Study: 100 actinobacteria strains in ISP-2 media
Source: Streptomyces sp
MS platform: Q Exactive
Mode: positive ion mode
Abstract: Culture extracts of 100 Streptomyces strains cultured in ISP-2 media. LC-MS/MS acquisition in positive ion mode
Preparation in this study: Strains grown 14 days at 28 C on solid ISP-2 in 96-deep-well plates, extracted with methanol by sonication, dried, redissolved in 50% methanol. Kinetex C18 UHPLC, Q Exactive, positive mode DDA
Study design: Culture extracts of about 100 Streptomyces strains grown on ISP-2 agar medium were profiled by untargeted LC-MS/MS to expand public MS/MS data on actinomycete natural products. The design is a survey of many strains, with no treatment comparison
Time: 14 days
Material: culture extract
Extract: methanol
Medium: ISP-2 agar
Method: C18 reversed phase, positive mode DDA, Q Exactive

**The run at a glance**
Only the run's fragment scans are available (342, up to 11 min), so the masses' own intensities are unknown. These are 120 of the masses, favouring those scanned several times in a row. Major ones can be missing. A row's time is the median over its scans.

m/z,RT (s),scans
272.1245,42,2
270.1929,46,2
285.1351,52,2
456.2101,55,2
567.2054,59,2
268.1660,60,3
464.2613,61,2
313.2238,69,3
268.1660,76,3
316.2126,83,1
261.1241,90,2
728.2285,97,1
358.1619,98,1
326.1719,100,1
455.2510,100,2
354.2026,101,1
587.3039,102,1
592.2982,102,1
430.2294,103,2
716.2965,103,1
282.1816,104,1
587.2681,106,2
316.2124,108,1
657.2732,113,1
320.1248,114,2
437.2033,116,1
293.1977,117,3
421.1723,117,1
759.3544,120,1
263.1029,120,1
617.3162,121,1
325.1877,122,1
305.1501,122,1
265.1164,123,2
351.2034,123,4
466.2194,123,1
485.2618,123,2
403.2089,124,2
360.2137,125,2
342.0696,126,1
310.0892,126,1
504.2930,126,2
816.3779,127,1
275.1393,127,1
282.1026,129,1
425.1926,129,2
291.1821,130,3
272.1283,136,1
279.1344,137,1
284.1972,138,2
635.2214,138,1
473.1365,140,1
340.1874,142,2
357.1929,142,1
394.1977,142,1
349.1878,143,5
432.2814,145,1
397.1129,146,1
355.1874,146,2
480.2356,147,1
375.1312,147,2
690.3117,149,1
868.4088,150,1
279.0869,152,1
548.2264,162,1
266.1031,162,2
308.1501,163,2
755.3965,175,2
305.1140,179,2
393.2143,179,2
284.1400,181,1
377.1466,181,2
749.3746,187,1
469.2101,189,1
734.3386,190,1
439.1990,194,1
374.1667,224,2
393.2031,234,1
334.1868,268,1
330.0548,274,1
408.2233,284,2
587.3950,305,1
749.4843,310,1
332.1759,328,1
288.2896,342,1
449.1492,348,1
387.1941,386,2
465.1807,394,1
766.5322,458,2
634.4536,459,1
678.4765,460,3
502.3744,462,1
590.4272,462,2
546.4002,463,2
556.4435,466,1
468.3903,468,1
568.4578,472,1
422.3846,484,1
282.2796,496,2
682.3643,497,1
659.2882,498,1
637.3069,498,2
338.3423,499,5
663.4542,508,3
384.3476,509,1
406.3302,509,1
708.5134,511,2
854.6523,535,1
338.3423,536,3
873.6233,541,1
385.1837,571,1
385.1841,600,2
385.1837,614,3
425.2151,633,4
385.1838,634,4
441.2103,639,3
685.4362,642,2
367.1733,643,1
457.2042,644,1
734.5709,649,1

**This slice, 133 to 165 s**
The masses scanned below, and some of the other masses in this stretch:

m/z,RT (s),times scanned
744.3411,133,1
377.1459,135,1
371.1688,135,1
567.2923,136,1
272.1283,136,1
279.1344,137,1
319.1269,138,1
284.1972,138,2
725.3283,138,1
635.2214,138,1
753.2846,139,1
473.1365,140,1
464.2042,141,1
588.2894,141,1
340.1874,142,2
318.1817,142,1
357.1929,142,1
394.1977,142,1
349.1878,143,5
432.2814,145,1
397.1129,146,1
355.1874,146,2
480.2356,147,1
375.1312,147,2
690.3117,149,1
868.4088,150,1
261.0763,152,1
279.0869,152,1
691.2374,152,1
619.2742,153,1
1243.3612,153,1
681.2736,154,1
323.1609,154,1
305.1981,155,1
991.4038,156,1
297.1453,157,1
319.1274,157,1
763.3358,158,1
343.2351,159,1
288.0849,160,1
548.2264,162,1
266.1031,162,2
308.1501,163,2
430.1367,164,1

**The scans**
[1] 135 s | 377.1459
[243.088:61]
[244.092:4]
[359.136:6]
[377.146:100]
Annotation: [M+H]+ of C17H20N4O6, probably Riboflavin, Cc1cc2nc3c(=O)[nH]c(=O)nc-3n(CC(O)C(O)C(O)CO)c2cc1C. Class: Pteridines and derivatives.
Fragment ions:
  377.146 = C17H21N4O6+ precursor
  359.136 = C17H19N4O5+ (H2O lost)
  243.088 = C12H11N4O2+
Structure candidates for C17H20N4O6 [M+H]+, most likely first:
  Riboflavin, Cc1cc2nc3c(=O)[nH]c(=O)nc-3n(CC(O)C(O)C(O)CO)c2cc1C: 0.90
  other: 0.10

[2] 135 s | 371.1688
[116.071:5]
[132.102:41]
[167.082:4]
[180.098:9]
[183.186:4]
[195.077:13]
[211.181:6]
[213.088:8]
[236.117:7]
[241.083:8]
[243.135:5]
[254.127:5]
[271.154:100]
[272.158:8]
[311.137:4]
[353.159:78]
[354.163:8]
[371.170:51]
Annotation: C17H24N4NaO4+; most likely C17H24N4O4 as [M+Na]+. No structure assigned. Another ion of the same compound would help confirm this.
Fragment ions:
  371.170 = C17H24N4NaO4+ precursor
  353.159 = C17H22N4NaO3+ (H2O lost)
  311.137 = C16H20N2NaO3+ (CH4N2O lost)
  271.154 = C13H20N4NaO+
  254.127 = C13H17N3NaO+
  241.083 = C13H14NaO3+
  236.117 = C13H15N3Na+
  195.077 = C9H11N2O3+
  180.098 = C5H14N3O4+
  167.082 = C8H11N2O2+
  132.102 = C6H14NO2+
  116.071 = C5H10NO2+

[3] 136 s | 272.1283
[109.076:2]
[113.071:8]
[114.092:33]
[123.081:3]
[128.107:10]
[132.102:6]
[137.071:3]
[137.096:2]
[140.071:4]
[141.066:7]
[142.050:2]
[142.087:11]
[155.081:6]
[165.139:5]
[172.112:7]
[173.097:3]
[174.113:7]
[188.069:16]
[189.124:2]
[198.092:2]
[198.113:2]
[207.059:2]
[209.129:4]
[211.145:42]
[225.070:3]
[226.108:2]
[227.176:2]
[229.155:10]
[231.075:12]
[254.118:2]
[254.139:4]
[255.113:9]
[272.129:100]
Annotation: Tentative composition C16H18NO3+.

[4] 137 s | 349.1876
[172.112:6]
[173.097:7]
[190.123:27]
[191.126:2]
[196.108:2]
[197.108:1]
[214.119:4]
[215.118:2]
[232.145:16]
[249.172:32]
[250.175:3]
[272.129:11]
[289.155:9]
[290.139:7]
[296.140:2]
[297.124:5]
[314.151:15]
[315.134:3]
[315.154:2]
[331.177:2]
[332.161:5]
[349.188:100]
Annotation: C17H25N4O4+; most likely C17H24N4O4 as [M+H]+. No structure assigned.
Fragment ions:
  349.188 = C17H25N4O4+ precursor
  332.161 = C17H22N3O4+ (NH3 lost)
  331.177 = C17H23N4O3+ (H2O lost)
  314.151 = C17H20N3O3+ (H2O + NH3 lost)
  296.140 = C17H18N3O2+ (2 H2O + NH3 lost)
  290.139 = C16H20NO4+ (CH5N3 lost)
  289.155 = C16H21N2O3+ (CH4N2O lost)
  272.129 = C16H18NO3+ (CH7N3O lost)
  249.172 = C13H21N4O+
  232.145 = C13H18N3O+
  215.118 = C13H15N2O+
  214.119 = C9H16N3O3+
  197.108 = C13H13N2+
  196.108 = C9H14N3O2+
  190.123 = C12H16NO+
  173.097 = C12H13O+
  172.112 = C12H14N+

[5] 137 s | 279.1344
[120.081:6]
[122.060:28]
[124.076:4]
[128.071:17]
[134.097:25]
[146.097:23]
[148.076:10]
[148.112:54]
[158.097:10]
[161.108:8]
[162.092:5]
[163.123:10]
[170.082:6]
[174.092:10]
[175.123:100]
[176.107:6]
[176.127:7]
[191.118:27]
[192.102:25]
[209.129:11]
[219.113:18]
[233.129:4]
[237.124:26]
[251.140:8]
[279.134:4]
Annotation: Tentative composition C14H19N2O4+.
Fragment ions:
  279.134 = C14H19N2O4+ precursor
  251.140 = C13H19N2O3+ (CO lost)
  237.124 = C12H17N2O3+ (C2H2O lost)
  233.129 = C13H17N2O2+ (CH2O2 lost)
  219.113 = C12H15N2O2+ (C2H4O2 lost)
  209.129 = C11H17N2O2+ (C3H2O2 lost)
  192.102 = C11H14NO2+ (C3H5NO2 lost)
  191.118 = C11H15N2O+ (C3H4O3 lost)
  176.107 = C11H14NO+
  175.123 = C11H15N2+
  174.092 = C11H12NO+
  170.082 = C8H12NO3+
  163.123 = C10H15N2+
  162.092 = C10H12NO+
  161.108 = C10H13N2+
  158.097 = C11H12N+
  148.112 = C10H14N+
  148.076 = C9H10NO+
  146.097 = C10H12N+
  134.097 = C9H12N+
  128.071 = C6H10NO2+
  124.076 = C7H10NO+
  122.060 = C7H8NO+
  120.081 = C8H10N+

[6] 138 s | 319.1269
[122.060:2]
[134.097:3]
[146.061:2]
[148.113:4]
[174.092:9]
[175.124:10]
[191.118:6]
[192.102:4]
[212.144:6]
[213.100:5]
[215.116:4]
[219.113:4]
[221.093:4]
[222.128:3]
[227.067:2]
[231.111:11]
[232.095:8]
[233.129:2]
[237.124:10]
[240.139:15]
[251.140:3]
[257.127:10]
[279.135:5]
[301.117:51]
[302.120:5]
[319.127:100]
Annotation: C14H20N2NaO5+; most likely C14H20N2O5 as [M+Na]+. No structure assigned.
Fragment ions:
  319.127 = C14H20N2NaO5+ precursor
  301.117 = C14H18N2NaO4+ (H2O lost)
  279.135 = C14H19N2O4+ (HNaO lost)
  257.127 = C13H18N2NaO2+ (CH2O3 lost)
  251.140 = C13H19N2O3+ (CHNaO2 lost)
  237.124 = C12H17N2O3+ (C2H3NaO2 lost)
  233.129 = C13H17N2O2+ (CH3NaO3 lost)
  232.095 = C11H15NNaO3+ (C3H5NO2 lost)
  231.111 = C11H16N2NaO2+ (C3H4O3 lost)
  221.093 = C11H13N2O3+ (C3H7NaO2 lost)
  219.113 = C12H15N2O2+
  215.116 = C11H16N2NaO+
  213.100 = C11H14N2NaO+
  192.102 = C11H14NO2+
  191.118 = C11H15N2O+
  175.124 = C11H15N2+
  174.092 = C11H12NO+
  148.113 = C10H14N+
  146.061 = C9H8NO+
  134.097 = C9H12N+
  122.060 = C7H8NO+
Structure candidates for C14H20N2O5 [M+Na]+, most likely first:
  CC(=O)NC(CCCCn1c(C=O)ccc1CO)C(=O)O (in silico): 0.09
  CC=CC1CC(C(=O)O)N2C(=O)CC(O)C(NC(C)=O)C12: 0.04
  other: 0.87

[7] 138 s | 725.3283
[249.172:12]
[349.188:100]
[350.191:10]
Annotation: Precursor ion composition C26H53N4O19+; no structure assigned.
Fragment ions:
  349.188 = C17H25N4O4+
  249.172 = C13H21N4O+

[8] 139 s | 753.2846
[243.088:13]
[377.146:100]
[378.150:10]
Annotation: Elutes with scan 1, and together they fit one molecule, C17H20N4O6, as [M+H]+ there and [2M+H]+ here. So this ion is probably C34H41N8O12+.
Fragment ions:
  243.088 = C12H11N4O2+

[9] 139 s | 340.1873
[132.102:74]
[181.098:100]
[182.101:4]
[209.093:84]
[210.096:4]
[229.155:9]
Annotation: C16H26N3O5+; most likely C16H25N3O5 as [M+H]+. No structure assigned.
Fragment ions:
  229.155 = C11H21N2O3+
  209.093 = C10H13N2O3+
  181.098 = C9H13N2O2+
  132.102 = C6H14NO2+
Structure candidates for C16H25N3O5 [M+H]+, most likely first:
  CCC(C)C(NC(=O)C1CCCN1C(=O)C1CCC(=O)N1)C(=O)O (in silico): 0.07
  CC(C)CC(NC(=O)C1CCCN1C(=O)C1CCC(=O)N1)C(=O)O (in silico): 0.04
  other: 0.89

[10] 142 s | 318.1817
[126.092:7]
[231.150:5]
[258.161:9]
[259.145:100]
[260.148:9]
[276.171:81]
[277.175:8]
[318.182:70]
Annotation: C17H24N3O3+; most likely C17H23N3O3 as [M+H]+. No structure assigned. Class: Carboxylic acids and derivatives.
Fragment ions:
  318.182 = C17H24N3O3+ precursor
  276.171 = C15H22N3O2+ (C2H2O lost)
  259.145 = C15H19N2O2+ (C2H5NO lost)
  258.161 = C15H20N3O+ (C2H4O2 lost)
  231.150 = C14H19N2O+ (C3H5NO2 lost)
  126.092 = C7H12NO+
Structure candidates for C17H23N3O3 [M+H]+, most likely first:
  CC(=O)NCCCCC1NC(=O)C(Cc2ccccc2)NC1=O (in silico): 0.17
  other: 0.83

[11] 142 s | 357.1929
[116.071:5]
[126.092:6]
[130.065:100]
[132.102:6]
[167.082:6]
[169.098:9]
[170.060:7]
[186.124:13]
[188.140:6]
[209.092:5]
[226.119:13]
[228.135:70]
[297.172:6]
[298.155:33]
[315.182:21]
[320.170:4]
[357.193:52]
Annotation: C19H25N4O3+; most likely C19H24N4O3 as [M+H]+. No structure assigned.
Fragment ions:
  357.193 = C19H25N4O3+ precursor
  315.182 = C17H23N4O2+ (C2H2O lost)
  298.155 = C17H20N3O2+ (C2H5NO lost)
  297.172 = C17H21N4O+ (C2H4O2 lost)
  228.135 = C10H18N3O3+
  226.119 = C10H16N3O3+
  209.092 = C10H13N2O3+
  188.140 = C8H18N3O2+
  186.124 = C8H16N3O2+
  170.060 = C11H8NO+
  169.098 = C8H13N2O2+
  167.082 = C8H11N2O2+
  132.102 = C6H14NO2+
  130.065 = C9H8N+
  126.092 = C7H12NO+
  116.071 = C5H10NO2+
Structure candidates for C19H24N4O3 [M+H]+, most likely first:
  CC(=O)NCCCCC1NC(=O)C(Cc2c[nH]c3ccccc23)NC1=O (in silico): 0.16
  other: 0.84

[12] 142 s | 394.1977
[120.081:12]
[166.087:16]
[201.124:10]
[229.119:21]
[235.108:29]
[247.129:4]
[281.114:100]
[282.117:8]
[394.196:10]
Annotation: C19H28N3O6+; most likely C19H27N3O6 as [M+H]+. No structure assigned.
Fragment ions:
  394.196 = C19H28N3O6+ precursor
  281.114 = C13H17N2O5+
  247.129 = C10H19N2O5+
  235.108 = C12H15N2O3+
  229.119 = C10H17N2O4+
  201.124 = C9H17N2O3+
  166.087 = C9H12NO2+
  120.081 = C8H10N+

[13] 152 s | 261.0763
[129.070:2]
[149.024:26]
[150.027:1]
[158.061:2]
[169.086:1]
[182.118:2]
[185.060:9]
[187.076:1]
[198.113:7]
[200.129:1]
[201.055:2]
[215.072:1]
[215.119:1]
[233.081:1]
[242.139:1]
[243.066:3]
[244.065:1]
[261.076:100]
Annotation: The ion is C14H13O5+.
Fragment ions:
  261.076 = C14H13O5+ precursor
  243.066 = C14H11O4+ (H2O lost)
  233.081 = C13H13O4+ (CO lost)
  201.055 = C12H9O3+ (C2H4O2 lost)
  187.076 = C12H11O2+ (C2H2O3 lost)
  185.060 = C12H9O2+ (C2H4O3 lost)
  149.024 = C8H5O3+
  129.070 = C10H9+

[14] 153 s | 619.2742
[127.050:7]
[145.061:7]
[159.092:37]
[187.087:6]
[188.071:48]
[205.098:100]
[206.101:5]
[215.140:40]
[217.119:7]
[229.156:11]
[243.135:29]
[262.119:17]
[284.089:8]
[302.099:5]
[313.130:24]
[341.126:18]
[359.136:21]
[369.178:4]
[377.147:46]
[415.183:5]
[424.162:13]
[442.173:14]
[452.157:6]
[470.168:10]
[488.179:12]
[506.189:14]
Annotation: C28H39N6O10+; most likely C28H38N6O10 as [M+H]+. No structure assigned. Class: Polypeptides.
Fragment ions:
  488.179 = C22H26N5O8+
  470.168 = C22H24N5O7+
  452.157 = C21H26NO10+
  415.183 = C17H27N4O8+
  377.147 = C17H21N4O6+
  359.136 = C17H19N4O5+
  313.130 = C16H17N4O3+
  302.099 = C11H16N3O7+
  262.119 = C13H16N3O3+
  229.156 = C11H21N2O3+
  215.140 = C10H19N2O3+
  205.098 = C11H13N2O2+
  188.071 = C11H10NO2+
  187.087 = C11H11N2O+
  159.092 = C10H11N2+
  145.061 = C5H9N2O3+
  127.050 = C5H7N2O2+

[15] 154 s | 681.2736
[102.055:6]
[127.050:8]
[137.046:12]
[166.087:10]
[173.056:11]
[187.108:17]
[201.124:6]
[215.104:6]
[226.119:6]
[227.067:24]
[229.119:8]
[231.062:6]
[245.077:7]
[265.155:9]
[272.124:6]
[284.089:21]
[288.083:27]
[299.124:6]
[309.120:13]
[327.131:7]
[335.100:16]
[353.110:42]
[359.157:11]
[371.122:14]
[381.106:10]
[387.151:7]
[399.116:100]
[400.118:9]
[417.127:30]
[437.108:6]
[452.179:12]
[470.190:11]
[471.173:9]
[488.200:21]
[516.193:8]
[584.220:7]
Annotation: Formula C27H45N4O14P ([M+H]+), rings plus double bonds: 8. No structure assigned.
Fragment ions:
  584.220 = C22H39N3O13P+ (C5H7NO lost)
  516.193 = C18H35N3O12P+
  452.179 = C17H31N3O9P+
  226.119 = C10H16N3O3+
  201.124 = C9H17N2O3+
  187.108 = C8H15N2O3+
  173.056 = C6H9N2O4+
  166.087 = C9H12NO2+
  137.046 = C5H5N4O+
  127.050 = C5H7N2O2+
  102.055 = C4H8NO2+

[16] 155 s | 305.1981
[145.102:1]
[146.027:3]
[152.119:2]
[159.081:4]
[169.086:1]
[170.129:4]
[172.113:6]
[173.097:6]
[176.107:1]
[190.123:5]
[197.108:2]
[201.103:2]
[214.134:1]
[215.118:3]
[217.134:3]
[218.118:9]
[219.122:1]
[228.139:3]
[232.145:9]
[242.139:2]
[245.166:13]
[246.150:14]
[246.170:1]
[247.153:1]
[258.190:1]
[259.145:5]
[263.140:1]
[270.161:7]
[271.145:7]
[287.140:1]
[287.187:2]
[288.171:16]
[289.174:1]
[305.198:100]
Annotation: Losses from the precursor: NH3 to 288.171, H2O to 287.187, H2O + NH3 to 270.161. Ranked ion formulas (unconfirmed): C16H25N4O2+, score 0.86; C15H30ClN2O2+, score 0.08. Top candidate: [M+H]+ of C16H24N4O2. If C16H25N4O2+: peaks explained: 288.171 C16H22N3O2+, 287.187 C16H23N4O+, 270.161 C16H20N3O+, 259.145 C15H19N2O2+, 246.150 C15H20NO2+, 245.166 C15H21N2O+, 232.145 C13H18N3O+, 228.139 C15H18NO+, 218.118 C13H16NO2+, 217.134 C13H17N2O+, 215.118 C13H15N2O+, 214.134 C13H16N3+, 201.103 C12H13N2O+, 197.108 C13H13N2+, 190.123 C12H16NO+, 176.107 C11H14NO+, 173.097 C12H13O+, 172.113 C12H14N+, 170.129 C8H16N3O+, 159.081 C11H11O+, 152.119 C8H14N3+, 145.102 C11H13+. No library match.

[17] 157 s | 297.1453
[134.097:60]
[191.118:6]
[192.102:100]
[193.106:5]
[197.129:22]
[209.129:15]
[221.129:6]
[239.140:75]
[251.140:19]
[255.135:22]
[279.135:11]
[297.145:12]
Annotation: C14H21N2O5+; most likely C14H20N2O5 as [M+H]+. No structure assigned. Class: Carboxylic acids and derivatives.
Fragment ions:
  297.145 = C14H21N2O5+ precursor
  279.135 = C14H19N2O4+ (H2O lost)
  255.135 = C12H19N2O4+ (C2H2O lost)
  251.140 = C13H19N2O3+ (CH2O2 lost)
  239.140 = C12H19N2O3+ (C2H2O2 lost)
  221.129 = C12H17N2O2+ (C2H4O3 lost)
  209.129 = C11H17N2O2+ (C3H4O3 lost)
  197.129 = C10H17N2O2+
  192.102 = C11H14NO2+
  191.118 = C11H15N2O+
  134.097 = C9H12N+
Structure candidates for C14H20N2O5 [M+H]+, most likely first:
  CC(=O)NC(CCCCn1cccc1C(=O)CO)C(=O)O (in silico): 0.11
  CC(=O)NC(CCCCn1c(C=O)ccc1CO)C(=O)O (in silico): 0.03
  other: 0.86

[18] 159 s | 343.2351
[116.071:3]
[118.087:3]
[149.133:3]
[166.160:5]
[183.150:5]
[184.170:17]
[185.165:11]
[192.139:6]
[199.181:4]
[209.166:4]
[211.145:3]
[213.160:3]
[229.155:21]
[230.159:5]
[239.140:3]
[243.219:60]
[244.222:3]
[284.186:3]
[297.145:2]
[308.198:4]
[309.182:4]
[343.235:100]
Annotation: Ranked ion formulas (unconfirmed): C16H31N4O4+, score 0.79. Top candidate: [M+H]+ of C16H30N4O4. If C16H31N4O4+: assigned product ions: 308.198 C16H26N3O3+, 284.186 C15H26NO4+, 243.219 C12H27N4O+, 239.140 C12H19N2O3+, 229.155 C11H21N2O3+, 213.160 C11H21N2O2+, 211.145 C11H19N2O2+, 209.166 C12H21N2O+, 199.181 C11H23N2O+, 192.139 C12H18NO+, 185.165 C10H21N2O+, 184.170 C11H22NO+, 183.150 C10H19N2O+, 166.160 C11H20N+, 149.133 C11H17+, 118.087 C5H12NO2+, 116.071 C5H10NO2+. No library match.

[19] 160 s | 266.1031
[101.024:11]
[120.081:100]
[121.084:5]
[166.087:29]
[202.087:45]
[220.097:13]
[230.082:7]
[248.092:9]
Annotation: The ion is C13H16NO5+. Class: Carboxylic acids and derivatives.
Fragment ions:
  248.092 = C13H14NO4+ (H2O lost)
  230.082 = C13H12NO3+ (2 H2O lost)
  220.097 = C12H14NO3+ (CH2O2 lost)
  202.087 = C12H12NO2+ (CH2O2 + H2O lost)
  166.087 = C9H12NO2+
  120.081 = C8H10N+
  101.024 = C4H5O3+

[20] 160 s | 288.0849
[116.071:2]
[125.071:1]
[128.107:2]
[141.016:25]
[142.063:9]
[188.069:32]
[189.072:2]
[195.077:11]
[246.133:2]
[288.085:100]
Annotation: [M+Na]+ of C13H15NO5, probably N-succinyl-phenylalanine, O=C(O)CCC(=O)NC(Cc1ccccc1)C(=O)O. Class: Carboxylic acids and derivatives.
Fragment ions:
  288.085 = C13H15NNaO5+ precursor
  188.069 = C9H11NNaO2+
  142.063 = C8H9NNa+
  141.016 = C4H6NaO4+
  116.071 = C5H10NO2+
Structure candidates for C13H15NO5 [M+Na]+, most likely first:
  N-succinyl-phenylalanine, O=C(O)CCC(=O)NC(Cc1ccccc1)C(=O)O: 0.74
  other: 0.26

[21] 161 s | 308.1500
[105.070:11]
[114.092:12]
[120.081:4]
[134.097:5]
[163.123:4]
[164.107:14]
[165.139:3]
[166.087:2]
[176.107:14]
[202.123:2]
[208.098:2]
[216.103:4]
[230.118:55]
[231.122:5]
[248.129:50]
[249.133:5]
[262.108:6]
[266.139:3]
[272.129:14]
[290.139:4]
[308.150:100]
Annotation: The ion is C16H22NO5+.
Fragment ions:
  308.150 = C16H22NO5+ precursor
  290.139 = C16H20NO4+ (H2O lost)
  272.129 = C16H18NO3+ (2 H2O lost)
  266.139 = C14H20NO4+ (C2H2O lost)
  262.108 = C14H16NO4+ (C2H6O lost)
  248.129 = C14H18NO3+ (C2H4O2 lost)
  230.118 = C14H16NO2+ (C2H6O3 lost)
  216.103 = C13H14NO2+ (C3H8O3 lost)
  208.098 = C11H14NO3+
  202.123 = C13H16NO+
  176.107 = C11H14NO+
  166.087 = C9H12NO2+
  164.107 = C10H14NO+
  134.097 = C9H12N+
  120.081 = C8H10N+
  114.092 = C6H12NO+
  105.070 = C8H9+

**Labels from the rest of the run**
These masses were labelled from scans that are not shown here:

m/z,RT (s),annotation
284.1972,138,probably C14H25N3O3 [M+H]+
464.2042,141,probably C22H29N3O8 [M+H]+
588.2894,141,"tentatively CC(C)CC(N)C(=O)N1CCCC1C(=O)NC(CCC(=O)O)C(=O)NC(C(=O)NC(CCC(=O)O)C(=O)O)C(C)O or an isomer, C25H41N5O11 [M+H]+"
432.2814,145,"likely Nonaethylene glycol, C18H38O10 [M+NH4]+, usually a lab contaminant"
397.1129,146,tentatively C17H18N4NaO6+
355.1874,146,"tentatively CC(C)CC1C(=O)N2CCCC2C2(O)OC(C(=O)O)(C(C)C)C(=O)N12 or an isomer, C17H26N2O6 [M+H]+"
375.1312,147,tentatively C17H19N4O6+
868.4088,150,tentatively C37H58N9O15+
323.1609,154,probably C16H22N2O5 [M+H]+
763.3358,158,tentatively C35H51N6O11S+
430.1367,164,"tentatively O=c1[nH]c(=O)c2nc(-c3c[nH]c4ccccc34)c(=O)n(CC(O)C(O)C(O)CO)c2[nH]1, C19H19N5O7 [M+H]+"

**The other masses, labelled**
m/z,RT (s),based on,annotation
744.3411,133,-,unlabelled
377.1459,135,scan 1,"likely Riboflavin, C17H20N4O6 [M+H]+"
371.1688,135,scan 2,probably C17H24N4O4 [M+Na]+
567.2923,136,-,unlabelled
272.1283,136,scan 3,tentatively C16H18NO3+
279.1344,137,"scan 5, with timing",probably [M+H-H2O]+ of the molecule that gives 319.1269 (C14H20N2O5)
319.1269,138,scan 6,probably C14H20N2O5 [M+Na]+
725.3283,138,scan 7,C26H53N4O19+
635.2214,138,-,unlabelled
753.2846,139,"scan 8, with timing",probably [2M+H]+ of the molecule that gives 377.1459 (likely Riboflavin)
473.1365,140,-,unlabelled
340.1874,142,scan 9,probably C16H25N3O5 [M+H]+
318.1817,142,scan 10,probably C17H23N3O3 [M+H]+
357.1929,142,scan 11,probably C19H24N4O3 [M+H]+
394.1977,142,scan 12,probably C19H27N3O6 [M+H]+
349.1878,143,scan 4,probably C17H24N4O4 [M+H]+
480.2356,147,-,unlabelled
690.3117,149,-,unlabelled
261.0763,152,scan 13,C14H13O5+
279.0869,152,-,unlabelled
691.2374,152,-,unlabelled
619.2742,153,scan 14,probably C28H38N6O10 [M+H]+
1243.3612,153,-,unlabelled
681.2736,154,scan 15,probably C27H45N4O14P [M+H]+
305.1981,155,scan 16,unlabelled
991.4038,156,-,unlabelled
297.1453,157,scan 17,probably C14H20N2O5 [M+H]+
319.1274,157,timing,probably [M+Na]+ of the molecule that gives 297.1453 (C14H20N2O5)
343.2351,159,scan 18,unlabelled
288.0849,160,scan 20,"likely N-succinyl-phenylalanine, C13H15NO5 [M+Na]+"
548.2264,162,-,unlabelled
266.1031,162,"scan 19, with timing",probably [M+H]+ of the molecule that gives 288.0849 (likely N-succinyl-phenylalanine)
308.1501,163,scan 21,C16H22NO5+

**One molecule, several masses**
- At 135 s, 2 masses probably come from one molecule, likely Riboflavin (C17H20N4O6): 377.1459 [M+H]+ and 753.2846 [2M+H]+.
- At 138 s, 2 masses probably come from one molecule, C14H20N2O5: 319.1269 [M+Na]+ and 279.1344 [M+H-H2O]+.
- At 157 s, 2 masses probably come from one molecule, C14H20N2O5: 297.1453 [M+H]+ and 319.1274 [M+Na]+.
- At 160 s, 2 masses probably come from one molecule, likely N-succinyl-phenylalanine (C13H15NO5): 288.0849 [M+Na]+ and 266.1031 [M+H]+.